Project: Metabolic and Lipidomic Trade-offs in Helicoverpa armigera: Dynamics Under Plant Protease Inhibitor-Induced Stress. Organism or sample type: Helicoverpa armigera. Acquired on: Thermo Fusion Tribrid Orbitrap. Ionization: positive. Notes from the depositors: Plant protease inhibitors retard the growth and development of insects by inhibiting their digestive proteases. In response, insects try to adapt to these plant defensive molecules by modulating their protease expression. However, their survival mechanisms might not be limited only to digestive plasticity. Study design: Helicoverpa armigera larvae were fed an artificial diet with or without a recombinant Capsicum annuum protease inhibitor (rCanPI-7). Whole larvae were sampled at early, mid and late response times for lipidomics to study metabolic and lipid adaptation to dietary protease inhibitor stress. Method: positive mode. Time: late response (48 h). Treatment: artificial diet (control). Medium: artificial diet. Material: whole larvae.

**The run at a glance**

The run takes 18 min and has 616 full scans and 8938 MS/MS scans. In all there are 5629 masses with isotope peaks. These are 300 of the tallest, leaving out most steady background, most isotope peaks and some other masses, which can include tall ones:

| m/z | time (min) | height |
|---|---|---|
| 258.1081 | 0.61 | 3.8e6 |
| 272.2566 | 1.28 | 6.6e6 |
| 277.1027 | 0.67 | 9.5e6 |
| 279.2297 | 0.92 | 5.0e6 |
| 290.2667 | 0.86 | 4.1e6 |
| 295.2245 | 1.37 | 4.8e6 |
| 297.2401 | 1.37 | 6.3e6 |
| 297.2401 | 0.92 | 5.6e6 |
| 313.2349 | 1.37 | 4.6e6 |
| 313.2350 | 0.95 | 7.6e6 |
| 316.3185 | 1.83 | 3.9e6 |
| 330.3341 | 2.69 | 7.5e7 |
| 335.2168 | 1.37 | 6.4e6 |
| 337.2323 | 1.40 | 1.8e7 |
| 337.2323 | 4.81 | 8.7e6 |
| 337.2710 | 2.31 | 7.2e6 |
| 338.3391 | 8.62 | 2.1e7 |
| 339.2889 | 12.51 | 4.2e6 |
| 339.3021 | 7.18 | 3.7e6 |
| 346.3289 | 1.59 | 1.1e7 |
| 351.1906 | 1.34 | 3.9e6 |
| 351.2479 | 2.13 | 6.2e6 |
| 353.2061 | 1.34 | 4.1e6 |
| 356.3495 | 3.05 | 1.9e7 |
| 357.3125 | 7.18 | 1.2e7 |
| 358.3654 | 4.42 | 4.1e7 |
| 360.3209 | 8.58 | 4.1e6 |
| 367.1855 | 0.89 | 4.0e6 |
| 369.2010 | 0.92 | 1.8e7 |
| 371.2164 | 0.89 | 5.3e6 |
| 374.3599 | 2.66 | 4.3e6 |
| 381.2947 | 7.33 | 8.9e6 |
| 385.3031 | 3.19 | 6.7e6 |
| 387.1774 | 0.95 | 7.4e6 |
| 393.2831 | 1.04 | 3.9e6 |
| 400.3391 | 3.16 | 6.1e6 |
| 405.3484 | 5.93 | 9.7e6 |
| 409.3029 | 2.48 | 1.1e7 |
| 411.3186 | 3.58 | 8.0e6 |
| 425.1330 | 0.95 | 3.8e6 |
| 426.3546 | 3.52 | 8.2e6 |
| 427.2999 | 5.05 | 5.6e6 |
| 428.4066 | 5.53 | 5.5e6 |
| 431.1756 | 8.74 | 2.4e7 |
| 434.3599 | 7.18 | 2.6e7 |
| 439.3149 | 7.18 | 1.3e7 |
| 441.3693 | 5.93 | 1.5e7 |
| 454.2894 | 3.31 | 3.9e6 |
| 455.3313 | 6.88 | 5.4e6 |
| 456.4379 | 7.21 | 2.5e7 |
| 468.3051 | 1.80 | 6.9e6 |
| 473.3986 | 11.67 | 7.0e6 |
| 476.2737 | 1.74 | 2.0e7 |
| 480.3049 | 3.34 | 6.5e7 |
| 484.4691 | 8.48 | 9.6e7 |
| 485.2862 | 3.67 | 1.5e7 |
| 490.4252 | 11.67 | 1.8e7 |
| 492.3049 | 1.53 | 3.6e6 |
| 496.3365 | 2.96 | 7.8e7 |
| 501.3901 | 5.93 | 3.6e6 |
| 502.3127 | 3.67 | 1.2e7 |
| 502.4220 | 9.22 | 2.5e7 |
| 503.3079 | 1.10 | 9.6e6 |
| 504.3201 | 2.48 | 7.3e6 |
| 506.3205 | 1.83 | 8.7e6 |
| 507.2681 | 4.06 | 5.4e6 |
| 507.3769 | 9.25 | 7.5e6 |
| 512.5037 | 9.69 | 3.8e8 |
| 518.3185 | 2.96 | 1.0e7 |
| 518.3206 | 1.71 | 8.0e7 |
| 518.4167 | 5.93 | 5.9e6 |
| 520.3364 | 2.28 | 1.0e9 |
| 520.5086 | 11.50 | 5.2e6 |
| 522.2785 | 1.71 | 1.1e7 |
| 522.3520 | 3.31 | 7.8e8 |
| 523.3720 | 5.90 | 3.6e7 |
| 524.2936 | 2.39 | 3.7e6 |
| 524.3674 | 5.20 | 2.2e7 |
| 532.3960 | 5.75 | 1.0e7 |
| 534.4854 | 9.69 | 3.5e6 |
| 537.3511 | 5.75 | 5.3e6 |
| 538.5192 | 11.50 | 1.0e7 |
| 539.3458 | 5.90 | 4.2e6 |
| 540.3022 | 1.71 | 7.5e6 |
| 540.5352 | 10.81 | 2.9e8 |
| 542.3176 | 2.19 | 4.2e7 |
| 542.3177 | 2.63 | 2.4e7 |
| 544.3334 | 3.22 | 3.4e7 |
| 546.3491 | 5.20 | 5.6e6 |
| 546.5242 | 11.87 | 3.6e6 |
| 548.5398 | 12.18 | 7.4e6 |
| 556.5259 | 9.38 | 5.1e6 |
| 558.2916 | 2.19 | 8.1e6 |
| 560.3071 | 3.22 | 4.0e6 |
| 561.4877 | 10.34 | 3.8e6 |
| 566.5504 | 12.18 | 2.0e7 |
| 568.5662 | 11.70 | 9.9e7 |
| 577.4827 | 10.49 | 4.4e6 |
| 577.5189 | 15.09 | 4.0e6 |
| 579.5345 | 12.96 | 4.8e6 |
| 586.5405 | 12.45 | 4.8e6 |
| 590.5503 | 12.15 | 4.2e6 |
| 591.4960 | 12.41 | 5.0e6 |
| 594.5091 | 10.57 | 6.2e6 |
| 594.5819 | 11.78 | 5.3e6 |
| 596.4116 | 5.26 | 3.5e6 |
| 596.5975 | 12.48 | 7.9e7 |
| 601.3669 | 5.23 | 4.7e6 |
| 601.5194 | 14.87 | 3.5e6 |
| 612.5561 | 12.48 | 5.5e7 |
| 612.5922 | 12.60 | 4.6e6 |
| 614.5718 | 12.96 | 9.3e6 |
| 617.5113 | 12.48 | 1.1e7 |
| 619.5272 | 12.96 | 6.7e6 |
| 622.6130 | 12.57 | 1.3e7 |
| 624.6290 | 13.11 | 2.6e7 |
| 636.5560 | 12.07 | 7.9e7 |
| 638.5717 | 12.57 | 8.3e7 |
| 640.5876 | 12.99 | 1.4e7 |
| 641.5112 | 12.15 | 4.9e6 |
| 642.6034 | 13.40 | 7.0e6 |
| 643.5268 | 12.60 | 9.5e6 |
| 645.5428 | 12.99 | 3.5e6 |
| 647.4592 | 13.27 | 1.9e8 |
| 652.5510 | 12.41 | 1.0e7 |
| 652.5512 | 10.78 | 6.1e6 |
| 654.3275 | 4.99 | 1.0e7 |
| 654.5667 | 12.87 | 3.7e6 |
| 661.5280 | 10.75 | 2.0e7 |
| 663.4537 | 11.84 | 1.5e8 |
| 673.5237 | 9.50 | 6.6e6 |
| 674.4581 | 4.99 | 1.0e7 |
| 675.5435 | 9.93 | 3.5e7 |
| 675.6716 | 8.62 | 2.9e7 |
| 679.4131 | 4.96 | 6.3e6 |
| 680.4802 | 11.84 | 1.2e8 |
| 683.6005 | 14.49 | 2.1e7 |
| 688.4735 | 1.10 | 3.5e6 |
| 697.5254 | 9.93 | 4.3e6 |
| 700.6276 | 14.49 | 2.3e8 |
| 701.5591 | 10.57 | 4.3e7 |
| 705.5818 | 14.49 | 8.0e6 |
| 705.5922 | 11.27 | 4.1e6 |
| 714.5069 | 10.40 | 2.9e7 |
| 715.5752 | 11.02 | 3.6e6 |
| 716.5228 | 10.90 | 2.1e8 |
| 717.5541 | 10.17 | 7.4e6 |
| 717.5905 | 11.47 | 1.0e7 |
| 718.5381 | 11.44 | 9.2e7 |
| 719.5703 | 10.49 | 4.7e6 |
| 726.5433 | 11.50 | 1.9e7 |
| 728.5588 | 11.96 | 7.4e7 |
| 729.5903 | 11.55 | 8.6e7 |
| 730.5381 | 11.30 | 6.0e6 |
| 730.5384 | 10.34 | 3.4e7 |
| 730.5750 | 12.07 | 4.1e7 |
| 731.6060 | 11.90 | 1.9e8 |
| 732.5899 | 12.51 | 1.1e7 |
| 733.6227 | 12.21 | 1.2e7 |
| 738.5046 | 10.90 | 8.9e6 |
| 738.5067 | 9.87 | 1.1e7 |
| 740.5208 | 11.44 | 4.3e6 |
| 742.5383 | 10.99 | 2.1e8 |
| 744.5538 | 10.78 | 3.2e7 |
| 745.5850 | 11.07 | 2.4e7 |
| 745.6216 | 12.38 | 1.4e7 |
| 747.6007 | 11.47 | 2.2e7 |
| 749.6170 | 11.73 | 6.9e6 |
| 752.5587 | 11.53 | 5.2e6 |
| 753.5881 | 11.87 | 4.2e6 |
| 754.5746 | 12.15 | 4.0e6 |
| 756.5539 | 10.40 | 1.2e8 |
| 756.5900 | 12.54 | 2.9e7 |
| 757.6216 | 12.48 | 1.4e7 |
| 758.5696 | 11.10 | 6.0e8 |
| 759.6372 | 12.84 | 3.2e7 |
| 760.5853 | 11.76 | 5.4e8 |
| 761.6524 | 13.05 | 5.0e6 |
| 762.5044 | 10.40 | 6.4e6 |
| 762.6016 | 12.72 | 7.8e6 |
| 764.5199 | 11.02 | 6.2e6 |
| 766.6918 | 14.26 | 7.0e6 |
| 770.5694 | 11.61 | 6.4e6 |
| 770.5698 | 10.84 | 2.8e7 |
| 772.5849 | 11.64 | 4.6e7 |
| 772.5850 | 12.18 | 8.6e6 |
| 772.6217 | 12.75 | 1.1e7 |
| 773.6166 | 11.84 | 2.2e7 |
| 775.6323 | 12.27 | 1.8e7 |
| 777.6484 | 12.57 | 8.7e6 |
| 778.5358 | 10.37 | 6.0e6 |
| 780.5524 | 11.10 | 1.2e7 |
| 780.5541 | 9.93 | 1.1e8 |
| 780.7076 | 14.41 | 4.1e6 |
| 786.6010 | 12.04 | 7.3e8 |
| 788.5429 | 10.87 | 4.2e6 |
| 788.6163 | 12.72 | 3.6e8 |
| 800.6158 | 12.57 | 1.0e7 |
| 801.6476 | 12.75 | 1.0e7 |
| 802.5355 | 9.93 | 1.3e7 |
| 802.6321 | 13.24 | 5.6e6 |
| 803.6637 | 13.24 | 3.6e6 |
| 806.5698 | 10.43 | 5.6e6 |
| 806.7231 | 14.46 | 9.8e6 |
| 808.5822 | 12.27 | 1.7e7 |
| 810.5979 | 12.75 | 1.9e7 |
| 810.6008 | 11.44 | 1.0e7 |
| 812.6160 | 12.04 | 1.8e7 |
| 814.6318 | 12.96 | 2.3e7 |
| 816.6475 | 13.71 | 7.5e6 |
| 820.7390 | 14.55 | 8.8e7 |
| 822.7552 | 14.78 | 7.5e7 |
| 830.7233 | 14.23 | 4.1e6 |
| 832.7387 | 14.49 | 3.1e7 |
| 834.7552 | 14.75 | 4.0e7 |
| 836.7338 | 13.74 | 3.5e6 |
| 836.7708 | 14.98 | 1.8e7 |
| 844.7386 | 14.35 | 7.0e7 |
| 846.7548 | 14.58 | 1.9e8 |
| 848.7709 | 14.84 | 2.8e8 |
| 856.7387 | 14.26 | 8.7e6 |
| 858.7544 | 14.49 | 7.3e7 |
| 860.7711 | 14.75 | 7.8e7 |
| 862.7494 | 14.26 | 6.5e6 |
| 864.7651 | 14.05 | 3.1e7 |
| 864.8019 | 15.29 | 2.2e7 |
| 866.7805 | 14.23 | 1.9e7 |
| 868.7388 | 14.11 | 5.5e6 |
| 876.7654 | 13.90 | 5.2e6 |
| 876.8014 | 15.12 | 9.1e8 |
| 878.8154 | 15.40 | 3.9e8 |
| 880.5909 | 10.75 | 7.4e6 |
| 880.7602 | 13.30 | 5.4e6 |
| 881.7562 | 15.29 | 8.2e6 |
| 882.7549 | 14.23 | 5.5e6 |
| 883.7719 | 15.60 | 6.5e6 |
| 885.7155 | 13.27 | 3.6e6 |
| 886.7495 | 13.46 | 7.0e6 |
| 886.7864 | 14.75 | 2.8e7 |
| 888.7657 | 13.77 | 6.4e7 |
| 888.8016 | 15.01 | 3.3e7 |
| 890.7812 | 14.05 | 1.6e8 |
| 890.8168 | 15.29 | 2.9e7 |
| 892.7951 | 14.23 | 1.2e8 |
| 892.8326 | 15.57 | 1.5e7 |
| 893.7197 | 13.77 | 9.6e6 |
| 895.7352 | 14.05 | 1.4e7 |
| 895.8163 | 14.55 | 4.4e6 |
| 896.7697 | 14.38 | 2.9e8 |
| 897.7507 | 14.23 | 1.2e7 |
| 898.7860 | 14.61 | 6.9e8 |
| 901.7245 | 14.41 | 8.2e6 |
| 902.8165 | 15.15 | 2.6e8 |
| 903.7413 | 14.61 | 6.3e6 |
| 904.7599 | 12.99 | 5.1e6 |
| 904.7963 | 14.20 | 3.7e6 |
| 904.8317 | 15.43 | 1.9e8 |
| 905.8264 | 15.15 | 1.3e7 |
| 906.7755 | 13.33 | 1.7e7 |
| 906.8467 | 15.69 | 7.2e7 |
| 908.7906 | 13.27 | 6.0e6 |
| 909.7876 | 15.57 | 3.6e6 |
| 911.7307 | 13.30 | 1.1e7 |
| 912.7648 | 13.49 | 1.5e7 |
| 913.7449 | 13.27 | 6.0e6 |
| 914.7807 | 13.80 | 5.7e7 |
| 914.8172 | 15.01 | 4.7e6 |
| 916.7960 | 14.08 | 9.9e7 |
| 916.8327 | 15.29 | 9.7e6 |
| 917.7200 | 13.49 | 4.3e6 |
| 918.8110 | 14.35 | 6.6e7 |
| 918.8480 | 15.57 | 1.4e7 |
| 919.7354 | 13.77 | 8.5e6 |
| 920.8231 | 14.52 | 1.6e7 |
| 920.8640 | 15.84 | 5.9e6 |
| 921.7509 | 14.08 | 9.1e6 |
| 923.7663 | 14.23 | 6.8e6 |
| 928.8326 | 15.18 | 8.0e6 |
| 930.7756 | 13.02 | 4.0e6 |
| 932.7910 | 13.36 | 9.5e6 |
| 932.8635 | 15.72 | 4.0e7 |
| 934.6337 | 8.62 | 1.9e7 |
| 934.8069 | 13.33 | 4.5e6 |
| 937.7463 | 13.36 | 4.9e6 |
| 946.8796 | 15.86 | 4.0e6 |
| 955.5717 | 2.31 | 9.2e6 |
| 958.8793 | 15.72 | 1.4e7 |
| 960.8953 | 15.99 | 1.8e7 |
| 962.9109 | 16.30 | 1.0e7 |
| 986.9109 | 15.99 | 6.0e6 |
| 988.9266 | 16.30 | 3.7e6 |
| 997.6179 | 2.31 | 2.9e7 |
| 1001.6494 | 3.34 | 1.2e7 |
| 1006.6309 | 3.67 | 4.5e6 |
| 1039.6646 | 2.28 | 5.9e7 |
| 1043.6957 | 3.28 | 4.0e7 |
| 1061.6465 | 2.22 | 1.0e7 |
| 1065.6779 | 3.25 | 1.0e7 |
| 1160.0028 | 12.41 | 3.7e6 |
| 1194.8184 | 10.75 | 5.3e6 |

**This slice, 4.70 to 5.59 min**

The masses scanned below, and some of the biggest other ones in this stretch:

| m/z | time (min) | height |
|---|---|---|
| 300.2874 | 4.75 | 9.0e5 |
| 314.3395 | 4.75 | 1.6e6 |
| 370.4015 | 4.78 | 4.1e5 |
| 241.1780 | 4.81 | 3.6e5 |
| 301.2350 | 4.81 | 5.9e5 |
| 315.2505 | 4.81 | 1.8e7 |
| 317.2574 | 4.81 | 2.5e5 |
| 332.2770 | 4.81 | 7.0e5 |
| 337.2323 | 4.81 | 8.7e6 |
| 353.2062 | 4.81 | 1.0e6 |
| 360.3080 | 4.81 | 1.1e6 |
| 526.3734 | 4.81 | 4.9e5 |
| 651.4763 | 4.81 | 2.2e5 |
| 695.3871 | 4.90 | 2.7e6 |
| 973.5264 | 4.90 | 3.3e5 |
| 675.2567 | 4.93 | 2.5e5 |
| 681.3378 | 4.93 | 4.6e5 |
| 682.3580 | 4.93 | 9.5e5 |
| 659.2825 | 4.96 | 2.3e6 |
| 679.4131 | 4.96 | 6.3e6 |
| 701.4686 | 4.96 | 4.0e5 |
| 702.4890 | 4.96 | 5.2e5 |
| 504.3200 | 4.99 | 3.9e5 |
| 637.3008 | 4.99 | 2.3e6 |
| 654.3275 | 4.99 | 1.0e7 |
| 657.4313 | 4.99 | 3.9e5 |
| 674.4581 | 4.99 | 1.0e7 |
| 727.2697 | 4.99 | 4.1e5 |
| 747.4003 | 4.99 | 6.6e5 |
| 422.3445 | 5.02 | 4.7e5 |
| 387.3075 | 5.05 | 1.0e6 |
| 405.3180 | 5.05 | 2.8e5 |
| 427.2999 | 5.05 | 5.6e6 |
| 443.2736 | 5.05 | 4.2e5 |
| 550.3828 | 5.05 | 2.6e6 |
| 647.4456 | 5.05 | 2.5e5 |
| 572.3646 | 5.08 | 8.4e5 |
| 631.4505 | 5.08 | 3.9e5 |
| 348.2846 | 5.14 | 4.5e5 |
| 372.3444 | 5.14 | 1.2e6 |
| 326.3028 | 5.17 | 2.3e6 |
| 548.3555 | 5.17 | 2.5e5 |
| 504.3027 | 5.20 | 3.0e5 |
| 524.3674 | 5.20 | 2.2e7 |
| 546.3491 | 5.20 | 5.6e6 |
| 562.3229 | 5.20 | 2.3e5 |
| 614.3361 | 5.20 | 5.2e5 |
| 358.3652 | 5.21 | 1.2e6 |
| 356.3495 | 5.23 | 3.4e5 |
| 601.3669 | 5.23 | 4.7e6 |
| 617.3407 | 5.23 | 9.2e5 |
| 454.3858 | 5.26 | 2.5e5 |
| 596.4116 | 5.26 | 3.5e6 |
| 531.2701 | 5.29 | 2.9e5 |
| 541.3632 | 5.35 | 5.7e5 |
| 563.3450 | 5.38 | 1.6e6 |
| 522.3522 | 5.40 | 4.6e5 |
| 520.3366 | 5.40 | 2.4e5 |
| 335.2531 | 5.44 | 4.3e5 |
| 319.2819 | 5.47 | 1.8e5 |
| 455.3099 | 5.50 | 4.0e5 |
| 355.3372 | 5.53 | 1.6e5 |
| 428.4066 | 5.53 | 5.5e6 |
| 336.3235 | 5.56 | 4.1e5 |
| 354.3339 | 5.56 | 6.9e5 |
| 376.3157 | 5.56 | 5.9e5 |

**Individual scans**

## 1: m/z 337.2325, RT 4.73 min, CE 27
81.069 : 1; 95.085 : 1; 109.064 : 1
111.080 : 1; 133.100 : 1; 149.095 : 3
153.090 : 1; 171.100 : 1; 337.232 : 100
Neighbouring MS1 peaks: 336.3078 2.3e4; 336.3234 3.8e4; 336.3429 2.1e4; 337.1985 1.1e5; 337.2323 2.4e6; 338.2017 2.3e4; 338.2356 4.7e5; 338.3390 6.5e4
[M+Na]+ of C18H34O4, probably Dibutyl sebacate, CCCCOC(=O)CCCCCCCCC(=O)OCCCC. Likely class: Fatty Acyls. This ion alone may not settle the call.

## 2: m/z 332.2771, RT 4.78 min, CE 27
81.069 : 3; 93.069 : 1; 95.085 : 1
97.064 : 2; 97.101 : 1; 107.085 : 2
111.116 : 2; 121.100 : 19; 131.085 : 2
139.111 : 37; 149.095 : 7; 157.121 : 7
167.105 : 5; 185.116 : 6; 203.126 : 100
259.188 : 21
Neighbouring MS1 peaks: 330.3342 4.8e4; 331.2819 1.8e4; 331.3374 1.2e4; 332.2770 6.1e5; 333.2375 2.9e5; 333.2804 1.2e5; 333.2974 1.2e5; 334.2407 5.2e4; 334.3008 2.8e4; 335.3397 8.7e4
Appears at about the same time as scan 1, and the two masses fit one molecule, C18H34O4, as [M+Na]+ there and [M+NH4]+ here. Peaks explained: 203.126 C10H19O4+, 139.111 C9H15O+. [M+NH4]+ of C18H34O4, probably Dibutyl sebacate, CCCCOC(=O)CCCCCCCCC(=O)OCCCC. Likely class: Fatty Acyls.
Chance of each structure for C18H34O4 [M+NH4]+: Dibutyl sebacate, CCCCOC(=O)CCCCCCCCC(=O)OCCCC, p=0.76 | 1-O-butyl 10-O-(2-methylpropyl) decanedioate, CCCCOC(=O)CCCCCCCCC(=O)OCC(C)C, p=0.03 | something else, p=0.21

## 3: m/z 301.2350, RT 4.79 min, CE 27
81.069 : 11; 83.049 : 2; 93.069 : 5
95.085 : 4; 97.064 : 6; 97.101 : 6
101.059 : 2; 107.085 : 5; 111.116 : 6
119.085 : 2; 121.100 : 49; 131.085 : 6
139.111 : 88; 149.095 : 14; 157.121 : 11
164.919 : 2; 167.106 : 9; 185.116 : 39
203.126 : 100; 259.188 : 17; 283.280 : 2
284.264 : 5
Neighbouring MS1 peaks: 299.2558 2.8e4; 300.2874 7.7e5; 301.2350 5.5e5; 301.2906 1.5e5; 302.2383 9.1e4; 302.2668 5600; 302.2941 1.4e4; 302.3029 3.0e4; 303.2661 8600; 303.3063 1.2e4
Mass differences fit C3H6 to 259.188. Likely formula C17H32O4 ([M+H]+, ion C17H33O4+). Likely class: Fatty Acyls.
Chance of each structure for C17H32O4 [M+H]+: 10-O-butyl 1-O-propyl decanedioate, CCCCOC(=O)CCCCCCCCC(=O)OCCC, p=0.23 | 10-O-(2-methylpropyl) 1-O-propyl decanedioate, CCCOC(=O)CCCCCCCCC(=O)OCC(C)C, p=0.03 | something else, p=0.74

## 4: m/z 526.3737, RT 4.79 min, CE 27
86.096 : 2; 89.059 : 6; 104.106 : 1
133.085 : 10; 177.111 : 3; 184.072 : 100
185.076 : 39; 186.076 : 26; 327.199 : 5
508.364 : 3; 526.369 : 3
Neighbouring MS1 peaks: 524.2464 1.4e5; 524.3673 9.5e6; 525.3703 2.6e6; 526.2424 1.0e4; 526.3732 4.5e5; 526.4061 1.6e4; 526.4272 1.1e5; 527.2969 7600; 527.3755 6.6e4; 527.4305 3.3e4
Ion formula probably C26H55NO7P+. What was isolated is the M+2 isotope of that ion.

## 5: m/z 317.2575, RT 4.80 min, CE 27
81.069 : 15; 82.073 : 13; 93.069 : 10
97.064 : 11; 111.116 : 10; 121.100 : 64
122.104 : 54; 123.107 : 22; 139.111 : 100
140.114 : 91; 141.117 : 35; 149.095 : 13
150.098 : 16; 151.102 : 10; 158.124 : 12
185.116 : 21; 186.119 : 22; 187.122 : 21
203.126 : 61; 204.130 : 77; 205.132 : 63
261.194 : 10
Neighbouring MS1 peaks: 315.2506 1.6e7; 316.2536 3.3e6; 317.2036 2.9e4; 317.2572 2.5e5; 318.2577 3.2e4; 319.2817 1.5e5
Low-mass fragments fit 121.100 C9H13+, 111.116 C8H15+, 93.069 C7H9+, 81.069 C6H9+. No confident formula. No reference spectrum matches.

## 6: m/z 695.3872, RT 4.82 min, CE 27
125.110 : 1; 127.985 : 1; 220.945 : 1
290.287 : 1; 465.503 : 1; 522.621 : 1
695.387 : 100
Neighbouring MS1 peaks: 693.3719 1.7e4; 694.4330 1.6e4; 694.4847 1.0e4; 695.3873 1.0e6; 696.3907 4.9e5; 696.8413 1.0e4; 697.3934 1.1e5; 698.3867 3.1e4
Ion formula probably C39H60KO8+. This ion alone may not settle the call.

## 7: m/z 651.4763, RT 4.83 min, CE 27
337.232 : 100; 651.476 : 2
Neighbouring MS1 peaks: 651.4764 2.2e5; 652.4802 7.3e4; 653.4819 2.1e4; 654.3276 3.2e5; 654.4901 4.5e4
Comes out with scan 1, and together they fit one molecule, C18H34O4, as [M+Na]+ there and [2M+Na]+ here. [2M+Na]+ of C18H34O4; best candidate, uncertain: Dibutyl sebacate, CCCCOC(=O)CCCCCCCCC(=O)OCCCC. Likely class: Fatty Acyls. This ion alone may not settle the call.

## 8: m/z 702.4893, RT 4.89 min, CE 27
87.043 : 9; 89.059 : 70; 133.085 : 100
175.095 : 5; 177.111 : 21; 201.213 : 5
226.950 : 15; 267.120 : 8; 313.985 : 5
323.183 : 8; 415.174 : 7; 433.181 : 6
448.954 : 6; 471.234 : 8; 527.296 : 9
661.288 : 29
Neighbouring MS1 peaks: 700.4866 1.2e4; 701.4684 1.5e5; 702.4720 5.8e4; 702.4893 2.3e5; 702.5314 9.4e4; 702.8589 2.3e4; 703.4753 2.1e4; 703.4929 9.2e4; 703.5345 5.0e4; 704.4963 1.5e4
Low-mass fragments fit 89.059 C4H9O2+, 87.043 C4H7O2+. No confident formula. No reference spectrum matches.

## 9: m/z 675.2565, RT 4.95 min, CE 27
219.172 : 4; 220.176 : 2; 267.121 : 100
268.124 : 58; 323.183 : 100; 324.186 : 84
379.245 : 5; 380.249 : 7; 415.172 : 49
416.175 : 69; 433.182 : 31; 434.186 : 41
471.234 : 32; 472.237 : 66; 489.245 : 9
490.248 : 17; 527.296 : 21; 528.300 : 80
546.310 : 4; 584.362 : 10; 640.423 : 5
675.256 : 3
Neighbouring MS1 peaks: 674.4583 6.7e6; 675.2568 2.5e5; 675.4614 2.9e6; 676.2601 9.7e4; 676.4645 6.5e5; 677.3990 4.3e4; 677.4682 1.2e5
Formula candidates: C39H40NaO9+ 0.11. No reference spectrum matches. The spectrum may be mixed.

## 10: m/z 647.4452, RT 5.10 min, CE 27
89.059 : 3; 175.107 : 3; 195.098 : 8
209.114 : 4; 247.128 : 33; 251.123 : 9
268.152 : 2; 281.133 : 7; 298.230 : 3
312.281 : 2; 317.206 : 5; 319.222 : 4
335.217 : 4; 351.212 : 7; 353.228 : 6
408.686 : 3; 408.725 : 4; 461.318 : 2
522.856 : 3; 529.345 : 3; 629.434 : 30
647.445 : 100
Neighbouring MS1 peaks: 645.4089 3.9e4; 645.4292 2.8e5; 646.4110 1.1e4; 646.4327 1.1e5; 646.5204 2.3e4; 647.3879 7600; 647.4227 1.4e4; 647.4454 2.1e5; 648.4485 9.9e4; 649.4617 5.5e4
Mass differences fit H2O to 629.434. Low-mass fragments fit 89.059 C4H9O2+. No confident formula. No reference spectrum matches.

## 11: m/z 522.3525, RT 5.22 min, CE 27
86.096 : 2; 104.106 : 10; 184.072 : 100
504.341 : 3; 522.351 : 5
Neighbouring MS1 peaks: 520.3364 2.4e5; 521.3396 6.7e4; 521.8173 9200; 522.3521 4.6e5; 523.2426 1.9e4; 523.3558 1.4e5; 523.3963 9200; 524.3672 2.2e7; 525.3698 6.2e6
Assigned ions: 184.072 C5H15NO4P+, 104.106 C5H14NO+. The ion is C26H53NO7P+. Likely class: Glycerophospholipids.

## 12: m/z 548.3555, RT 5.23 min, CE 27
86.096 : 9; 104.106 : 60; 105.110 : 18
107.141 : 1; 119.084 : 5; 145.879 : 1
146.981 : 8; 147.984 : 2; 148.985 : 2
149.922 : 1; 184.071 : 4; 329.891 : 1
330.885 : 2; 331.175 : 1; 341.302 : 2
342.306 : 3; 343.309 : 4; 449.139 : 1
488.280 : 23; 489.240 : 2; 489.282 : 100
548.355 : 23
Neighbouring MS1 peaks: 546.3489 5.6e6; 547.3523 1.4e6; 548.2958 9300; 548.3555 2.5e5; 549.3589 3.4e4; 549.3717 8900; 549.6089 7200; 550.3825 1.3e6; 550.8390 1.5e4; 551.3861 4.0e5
Mass differences fit C3H9N to 489.282. Low-mass fragments fit 104.106 C5H14NO+, 86.096 C5H12N+. No confident formula. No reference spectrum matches.

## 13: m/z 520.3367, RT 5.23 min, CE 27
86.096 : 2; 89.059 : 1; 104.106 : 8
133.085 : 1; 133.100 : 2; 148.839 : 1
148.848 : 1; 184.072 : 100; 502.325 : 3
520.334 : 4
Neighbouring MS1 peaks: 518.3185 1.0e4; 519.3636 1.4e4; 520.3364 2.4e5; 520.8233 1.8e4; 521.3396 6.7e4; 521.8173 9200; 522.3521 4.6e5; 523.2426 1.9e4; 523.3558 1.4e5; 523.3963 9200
Assigned product ions: 184.072 C5H15NO4P+, 104.106 C5H14NO+. Lipid: LPC 18:2 (C26H50NO7P, [M+H]+).

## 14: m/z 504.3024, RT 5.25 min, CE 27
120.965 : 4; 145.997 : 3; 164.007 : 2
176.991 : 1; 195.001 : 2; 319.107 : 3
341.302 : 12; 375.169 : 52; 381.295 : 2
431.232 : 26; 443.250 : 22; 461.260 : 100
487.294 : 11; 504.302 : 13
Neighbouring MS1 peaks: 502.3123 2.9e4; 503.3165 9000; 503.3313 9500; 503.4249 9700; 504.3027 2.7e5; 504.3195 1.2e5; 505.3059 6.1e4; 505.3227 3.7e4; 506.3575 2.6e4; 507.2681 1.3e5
Fragment formulas: 461.260 C21H43NaO7P+, 443.250 C21H41NaO6P+, 341.302 C21H41O3+, 195.001 C3H9NaO6P+, 164.007 C2H8NNaO4P+, 145.997 C2H6NNaO3P+. Level 3: C23H48NO7P | [M+Na]+ | LPE 18:0 or isomer. Belongs to lysophosphatidylethanolamine.

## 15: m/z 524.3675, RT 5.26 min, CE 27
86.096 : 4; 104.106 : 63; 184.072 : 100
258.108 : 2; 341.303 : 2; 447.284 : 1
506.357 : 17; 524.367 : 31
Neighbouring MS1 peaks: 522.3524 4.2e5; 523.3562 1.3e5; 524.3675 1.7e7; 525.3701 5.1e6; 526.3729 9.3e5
Fragments: 506.357 C26H53NO6P+, 184.072 C5H15NO4P+, 104.106 C5H14NO+, 86.096 C5H12N+. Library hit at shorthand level: LPC 18:0 | C26H54NO7P | [M+H]+. Compound class: lysophosphatidylcholine.

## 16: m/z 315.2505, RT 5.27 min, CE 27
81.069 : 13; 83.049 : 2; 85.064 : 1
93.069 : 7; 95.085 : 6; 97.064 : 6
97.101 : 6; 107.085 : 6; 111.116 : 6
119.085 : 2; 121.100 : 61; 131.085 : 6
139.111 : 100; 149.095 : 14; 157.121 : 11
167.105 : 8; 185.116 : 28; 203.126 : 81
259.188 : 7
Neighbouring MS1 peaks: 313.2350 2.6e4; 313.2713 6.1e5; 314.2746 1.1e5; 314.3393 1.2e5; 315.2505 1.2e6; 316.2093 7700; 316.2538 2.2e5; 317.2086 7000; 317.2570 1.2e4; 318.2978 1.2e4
This mass peaks at the same time as that of scan 1, and the two masses fit one molecule, C18H34O4, as [M+Na]+ there and [M+H]+ here. Assigned ions: 203.126 C10H19O4+, 139.111 C9H15O+, 121.100 C9H13+. [M+H]+ of Dibutyl sebacate (C18H34O4); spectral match. C(C)CCOC(=O)CCCCCCCCC(=O)OCCCC. Belongs to Lipids and lipid-like molecules / Fatty Acyls.

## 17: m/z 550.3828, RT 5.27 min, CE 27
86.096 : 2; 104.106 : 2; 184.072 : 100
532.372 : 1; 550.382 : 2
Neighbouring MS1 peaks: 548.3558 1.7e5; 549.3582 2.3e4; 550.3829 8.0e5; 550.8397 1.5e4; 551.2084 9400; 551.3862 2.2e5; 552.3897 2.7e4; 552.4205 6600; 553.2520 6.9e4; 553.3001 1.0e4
[M+H]+ of LPC 20:1, C28H56NO7P.

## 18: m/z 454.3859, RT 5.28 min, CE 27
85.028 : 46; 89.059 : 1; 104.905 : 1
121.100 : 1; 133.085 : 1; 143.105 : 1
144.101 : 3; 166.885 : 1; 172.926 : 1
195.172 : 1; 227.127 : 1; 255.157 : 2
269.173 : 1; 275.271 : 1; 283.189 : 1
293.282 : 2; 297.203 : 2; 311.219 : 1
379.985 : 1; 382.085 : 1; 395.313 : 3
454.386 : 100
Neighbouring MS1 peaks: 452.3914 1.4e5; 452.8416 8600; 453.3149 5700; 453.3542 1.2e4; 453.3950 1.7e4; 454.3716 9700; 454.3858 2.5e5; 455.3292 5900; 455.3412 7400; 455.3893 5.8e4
The ion is C27H52NO4+. Likely class: Fatty Acyls.

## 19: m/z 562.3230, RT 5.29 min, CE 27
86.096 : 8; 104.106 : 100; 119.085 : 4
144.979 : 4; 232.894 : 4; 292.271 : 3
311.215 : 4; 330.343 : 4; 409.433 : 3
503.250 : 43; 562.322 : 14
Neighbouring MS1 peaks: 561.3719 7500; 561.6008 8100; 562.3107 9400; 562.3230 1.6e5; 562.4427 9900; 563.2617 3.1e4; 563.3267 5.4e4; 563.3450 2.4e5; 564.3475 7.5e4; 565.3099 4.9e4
Comes out with scan 15, and together they fit one molecule, C26H54NO7P, as [M+H]+ there and [M+K]+ here. Mass differences fit C3H9N to 503.250. Assigned ions: 503.250 C23H45KO7P+, 104.106 C5H14NO+. Tentatively the lipid LPC 18:0 (C26H54NO7P, [M+K]+).

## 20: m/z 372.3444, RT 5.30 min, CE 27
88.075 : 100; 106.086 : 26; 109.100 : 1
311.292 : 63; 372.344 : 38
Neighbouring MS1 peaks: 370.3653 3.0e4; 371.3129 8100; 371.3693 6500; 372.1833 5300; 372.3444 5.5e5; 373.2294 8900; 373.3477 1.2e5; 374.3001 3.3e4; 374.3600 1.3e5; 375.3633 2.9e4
Assigned ions: 311.292 C20H39O2+, 106.086 C4H12NO2+, 88.075 C4H10NO+. Likely formula C22H45NO3 ([M+H]+, ion C22H46NO3+). Likely class: Fatty Acyls.
Chance of each structure for C22H45NO3 [M+H]+: 2-(2-hydroxyethylamino)ethyl octadecanoate, CCCCCCCCCCCCCCCCCC(=O)OCCNCCO, p=0.19 | N,N-bis(2-hydroxyethyl)octadecanamide, CCCCCCCCCCCCCCCCCC(=O)N(CCO)CCO, p=0.16 | something else, p=0.65

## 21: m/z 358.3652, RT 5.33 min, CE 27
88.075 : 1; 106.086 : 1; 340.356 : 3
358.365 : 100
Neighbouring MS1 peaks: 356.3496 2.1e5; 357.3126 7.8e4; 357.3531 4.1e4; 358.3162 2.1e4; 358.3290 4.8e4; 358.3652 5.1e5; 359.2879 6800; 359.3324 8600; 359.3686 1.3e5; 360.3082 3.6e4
The ion is C22H48NO2+.

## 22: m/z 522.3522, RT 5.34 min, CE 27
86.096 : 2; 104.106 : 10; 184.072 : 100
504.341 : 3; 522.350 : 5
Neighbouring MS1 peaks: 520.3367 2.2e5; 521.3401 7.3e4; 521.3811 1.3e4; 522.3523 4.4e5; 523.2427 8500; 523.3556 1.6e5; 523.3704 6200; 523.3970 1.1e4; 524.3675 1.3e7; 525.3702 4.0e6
Assigned product ions: 184.072 C5H15NO4P+, 104.106 C5H14NO+. The ion is C26H53NO7P+. Likely class: Glycerophospholipids.

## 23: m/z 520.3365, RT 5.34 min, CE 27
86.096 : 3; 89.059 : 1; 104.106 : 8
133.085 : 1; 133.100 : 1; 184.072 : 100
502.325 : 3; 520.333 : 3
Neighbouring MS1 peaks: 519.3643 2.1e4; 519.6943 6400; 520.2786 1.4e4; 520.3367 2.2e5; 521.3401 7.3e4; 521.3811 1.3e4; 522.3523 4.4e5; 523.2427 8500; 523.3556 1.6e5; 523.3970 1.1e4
Fragment formulas: 184.072 C5H15NO4P+, 104.106 C5H14NO+. Level 3: LPC 18:2 | C26H50NO7P | [M+H]+.

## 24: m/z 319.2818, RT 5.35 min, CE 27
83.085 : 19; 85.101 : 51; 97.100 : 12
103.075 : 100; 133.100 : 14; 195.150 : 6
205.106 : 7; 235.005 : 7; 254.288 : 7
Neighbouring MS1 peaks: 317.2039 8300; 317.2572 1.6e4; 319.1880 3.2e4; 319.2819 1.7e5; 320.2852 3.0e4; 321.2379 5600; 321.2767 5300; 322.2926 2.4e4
Peaks explained: 133.100 C10H13+, 103.075 C5H11O2+, 97.100 C7H13+, 85.101 C6H13+, 83.085 C6H11+. Likely formula C18H38O4 ([M+H]+, ion C18H39O4+). Likely class: Organooxygen compounds.
Chance of each structure for C18H38O4 [M+H]+: 1-[2-[2-(2-methoxyethoxy)ethoxy]ethoxy]undecane, CCCCCCCCCCCOCCOCCOCCOC, p=0.11 | something else, p=0.89

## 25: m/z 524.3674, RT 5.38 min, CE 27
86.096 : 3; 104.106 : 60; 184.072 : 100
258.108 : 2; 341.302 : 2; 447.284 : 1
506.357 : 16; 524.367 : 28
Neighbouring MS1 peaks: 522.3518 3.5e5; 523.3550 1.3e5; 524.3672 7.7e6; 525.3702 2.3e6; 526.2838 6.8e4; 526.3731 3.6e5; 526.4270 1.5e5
The precursor loses H2O (water) to 506.357. Marker ions: 184.072 phosphocholine head group, 104.106 choline. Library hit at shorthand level: LPC 18:0 | C26H54NO7P | [M+H]+. (lysophosphatidylcholine)

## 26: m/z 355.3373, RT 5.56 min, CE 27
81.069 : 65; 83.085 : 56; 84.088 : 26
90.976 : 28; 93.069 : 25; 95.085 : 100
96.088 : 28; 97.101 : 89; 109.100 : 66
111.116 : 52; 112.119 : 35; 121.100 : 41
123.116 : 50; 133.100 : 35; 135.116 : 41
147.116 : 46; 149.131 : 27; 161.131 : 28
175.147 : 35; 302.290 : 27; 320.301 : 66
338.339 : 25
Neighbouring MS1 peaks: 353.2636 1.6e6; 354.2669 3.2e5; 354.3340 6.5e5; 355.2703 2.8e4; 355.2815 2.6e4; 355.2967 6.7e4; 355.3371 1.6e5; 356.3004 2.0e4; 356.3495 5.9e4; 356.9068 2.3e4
Low-mass fragments fit 109.100 C8H13+, 97.101 C7H13+, 95.085 C7H11+, 83.085 C6H11+, 81.069 C6H9+. No confident formula. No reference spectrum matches.

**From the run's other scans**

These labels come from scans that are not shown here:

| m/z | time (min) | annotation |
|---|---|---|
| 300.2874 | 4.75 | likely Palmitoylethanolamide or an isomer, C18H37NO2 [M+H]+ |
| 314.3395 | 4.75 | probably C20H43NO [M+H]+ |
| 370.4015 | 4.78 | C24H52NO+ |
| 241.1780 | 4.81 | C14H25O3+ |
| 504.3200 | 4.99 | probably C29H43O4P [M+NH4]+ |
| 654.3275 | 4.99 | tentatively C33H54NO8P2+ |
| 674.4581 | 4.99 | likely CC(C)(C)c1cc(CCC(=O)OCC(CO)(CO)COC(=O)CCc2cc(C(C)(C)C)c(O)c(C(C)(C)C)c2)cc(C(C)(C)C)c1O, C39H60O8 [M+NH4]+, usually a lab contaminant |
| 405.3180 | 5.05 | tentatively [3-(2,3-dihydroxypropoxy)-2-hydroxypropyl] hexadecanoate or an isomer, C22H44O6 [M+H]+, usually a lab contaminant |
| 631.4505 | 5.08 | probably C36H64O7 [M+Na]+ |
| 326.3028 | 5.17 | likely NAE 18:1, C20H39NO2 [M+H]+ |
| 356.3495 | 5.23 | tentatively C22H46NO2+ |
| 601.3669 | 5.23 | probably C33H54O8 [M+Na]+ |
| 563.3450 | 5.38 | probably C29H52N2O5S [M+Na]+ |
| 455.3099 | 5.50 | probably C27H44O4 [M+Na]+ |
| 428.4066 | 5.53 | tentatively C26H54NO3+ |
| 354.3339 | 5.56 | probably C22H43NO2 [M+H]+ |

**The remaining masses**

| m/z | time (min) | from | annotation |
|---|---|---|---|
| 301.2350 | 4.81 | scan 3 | probably C17H32O4 [M+H]+ |
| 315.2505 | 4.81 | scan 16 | putatively Dibutyl sebacate, C18H34O4 [M+H]+, usually a lab contaminant |
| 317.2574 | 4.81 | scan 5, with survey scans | probably an isotope peak of 315.2505 |
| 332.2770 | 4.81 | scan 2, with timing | probably [M+NH4]+ of the molecule that gives 315.2505 (putatively Dibutyl sebacate), usually a lab contaminant |
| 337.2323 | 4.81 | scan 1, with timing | probably [M+Na]+ of the molecule that gives 315.2505 (putatively Dibutyl sebacate), usually a lab contaminant |
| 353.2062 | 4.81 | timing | probably [M+K]+ of the molecule that gives 315.2505 (putatively Dibutyl sebacate), usually a lab contaminant |
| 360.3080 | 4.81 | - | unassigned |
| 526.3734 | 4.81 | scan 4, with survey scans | probably an isotope peak of 524.3673 |
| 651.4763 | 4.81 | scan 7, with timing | probably [2M+Na]+ of the molecule that gives 315.2505 (putatively Dibutyl sebacate), usually a lab contaminant |
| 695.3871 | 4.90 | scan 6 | tentatively C39H60KO8+ |
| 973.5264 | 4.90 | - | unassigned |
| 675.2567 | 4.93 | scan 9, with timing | probably [M+K]+ of the molecule that gives 654.3275 (tentatively C33H50O8P2) |
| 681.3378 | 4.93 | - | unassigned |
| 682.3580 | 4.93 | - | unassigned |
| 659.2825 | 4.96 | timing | probably [M+Na]+ of the molecule that gives 654.3275 (tentatively C33H50O8P2) |
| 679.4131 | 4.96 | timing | probably [M+Na]+ of the molecule that gives 674.4581 (C39H60O8), usually a lab contaminant |
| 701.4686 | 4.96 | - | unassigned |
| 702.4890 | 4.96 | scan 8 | unassigned |
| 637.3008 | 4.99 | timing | probably [M+H]+ of the molecule that gives 654.3275 (tentatively C33H50O8P2) |
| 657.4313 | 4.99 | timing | probably [M+H]+ of the molecule that gives 674.4581 (C39H60O8), usually a lab contaminant |
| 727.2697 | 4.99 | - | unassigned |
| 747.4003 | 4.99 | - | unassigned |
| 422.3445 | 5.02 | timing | probably [M+NH4]+ of the molecule that gives 405.3180 (C22H44O6), usually a lab contaminant |
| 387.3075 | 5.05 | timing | probably [M+H-H2O]+ of the molecule that gives 405.3180 (C22H44O6), usually a lab contaminant |
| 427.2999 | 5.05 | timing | probably [M+Na]+ of the molecule that gives 405.3180 (C22H44O6), usually a lab contaminant |
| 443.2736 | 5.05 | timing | probably [M+K]+ of the molecule that gives 405.3180 (C22H44O6), usually a lab contaminant |
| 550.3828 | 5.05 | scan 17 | LPC 20:1, C28H56NO7P [M+H]+ |
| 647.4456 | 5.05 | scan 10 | unassigned |
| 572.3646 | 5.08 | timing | probably [M+Na]+ of the molecule that gives 550.3828 (LPC 20:1) |
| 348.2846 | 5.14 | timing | probably [M+Na]+ of the molecule that gives 326.3028 (likely NAE 18:1) |
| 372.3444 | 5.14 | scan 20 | probably C22H45NO3 [M+H]+ |
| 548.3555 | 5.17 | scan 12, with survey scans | probably an isotope peak of 546.3491 |
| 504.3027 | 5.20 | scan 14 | tentatively LPE 18:0 or an isomer, C23H48NO7P [M+Na]+ |
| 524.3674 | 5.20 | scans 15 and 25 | putatively LPC 18:0, C26H54NO7P [M+H]+ |
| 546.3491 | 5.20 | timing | probably [M+Na]+ of the molecule that gives 524.3674 (putatively LPC 18:0) |
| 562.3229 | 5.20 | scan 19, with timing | probably [M+K]+ of the molecule that gives 524.3674 (putatively LPC 18:0) |
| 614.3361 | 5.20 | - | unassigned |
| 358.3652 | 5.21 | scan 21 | C22H48NO2+ |
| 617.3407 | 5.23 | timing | probably [M+K]+ of the molecule that gives 601.3669 (C33H54O8) |
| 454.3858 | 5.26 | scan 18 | C27H52NO4+ |
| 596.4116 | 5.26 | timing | probably [M+NH4]+ of the molecule that gives 601.3669 (C33H54O8) |
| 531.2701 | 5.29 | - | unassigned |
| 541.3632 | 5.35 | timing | probably [M+H]+ of the molecule that gives 563.3450 (C29H52N2O5S) |
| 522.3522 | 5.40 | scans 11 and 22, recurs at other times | C26H53NO7P+ (perhaps background, or a peak's tail) |
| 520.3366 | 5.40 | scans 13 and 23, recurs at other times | LPC 18:2, C26H50NO7P [M+H]+ (perhaps background, or a peak's tail) |
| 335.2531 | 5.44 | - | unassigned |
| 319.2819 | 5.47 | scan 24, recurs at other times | probably C18H38O4 [M+H]+ (perhaps background, or a peak's tail) |
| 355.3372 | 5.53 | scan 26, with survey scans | probably an isotope peak of 354.3339 |
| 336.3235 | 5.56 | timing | probably [M+H-H2O]+ of the molecule that gives 354.3339 (C22H43NO2) |
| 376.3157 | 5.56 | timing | probably [M+Na]+ of the molecule that gives 354.3339 (C22H43NO2) |

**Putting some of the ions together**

- At 4.81 min, 5 masses probably come from one molecule, putatively Dibutyl sebacate (C18H34O4), usually a lab contaminant: 315.2505 [M+H]+, 337.2323 [M+Na]+, 332.2770 [M+NH4]+, 353.2062 [M+K]+ and 651.4763 [2M+Na]+.
- At 4.99 min, 3 masses probably come from one molecule, likely CC(C)(C)c1cc(CCC(=O)OCC(CO)(CO)COC(=O)CCc2cc(C(C)(C)C)c(O)c(C(C)(C)C)c2)cc(C(C)(C)C)c1O (C39H60O8), usually a lab contaminant: 674.4581 [M+NH4]+, 657.4313 [M+H]+ and 679.4131 [M+Na]+.
- At 4.99 min, 4 masses probably come from one molecule, C33H50O8P2: 654.3275 [M+NH4]+, 637.3008 [M+H]+, 659.2825 [M+Na]+ and 675.2567 [M+K]+.
- At 5.05 min, 2 masses probably come from one molecule, LPC 20:1 (C28H56NO7P): 550.3828 [M+H]+ and 572.3646 [M+Na]+.
- At 5.05 min, 5 masses probably come from one molecule, tentatively [3-(2,3-dihydroxypropoxy)-2-hydroxypropyl] hexadecanoate or an isomer (C22H44O6), usually a lab contaminant: 405.3180 [M+H]+, 427.2999 [M+Na]+, 422.3445 [M+NH4]+, 443.2736 [M+K]+ and 387.3075 [M+H-H2O]+.
- At 5.17 min, 2 masses probably come from one molecule, likely NAE 18:1 (C20H39NO2): 326.3028 [M+H]+ and 348.2846 [M+Na]+.
- At 5.20 min, 3 masses probably come from one molecule, putatively LPC 18:0 (C26H54NO7P): 524.3674 [M+H]+, 546.3491 [M+Na]+ and 562.3229 [M+K]+.
- At 5.23 min, 3 masses probably come from one molecule, C33H54O8: 601.3669 [M+Na]+, 596.4116 [M+NH4]+ and 617.3407 [M+K]+.
- At 5.38 min, 2 masses probably come from one molecule, C29H52N2O5S: 563.3450 [M+Na]+ and 541.3632 [M+H]+.
- At 5.56 min, 3 masses probably come from one molecule, C22H43NO2: 354.3339 [M+H]+, 376.3157 [M+Na]+ and 336.3235 [M+H-H2O]+.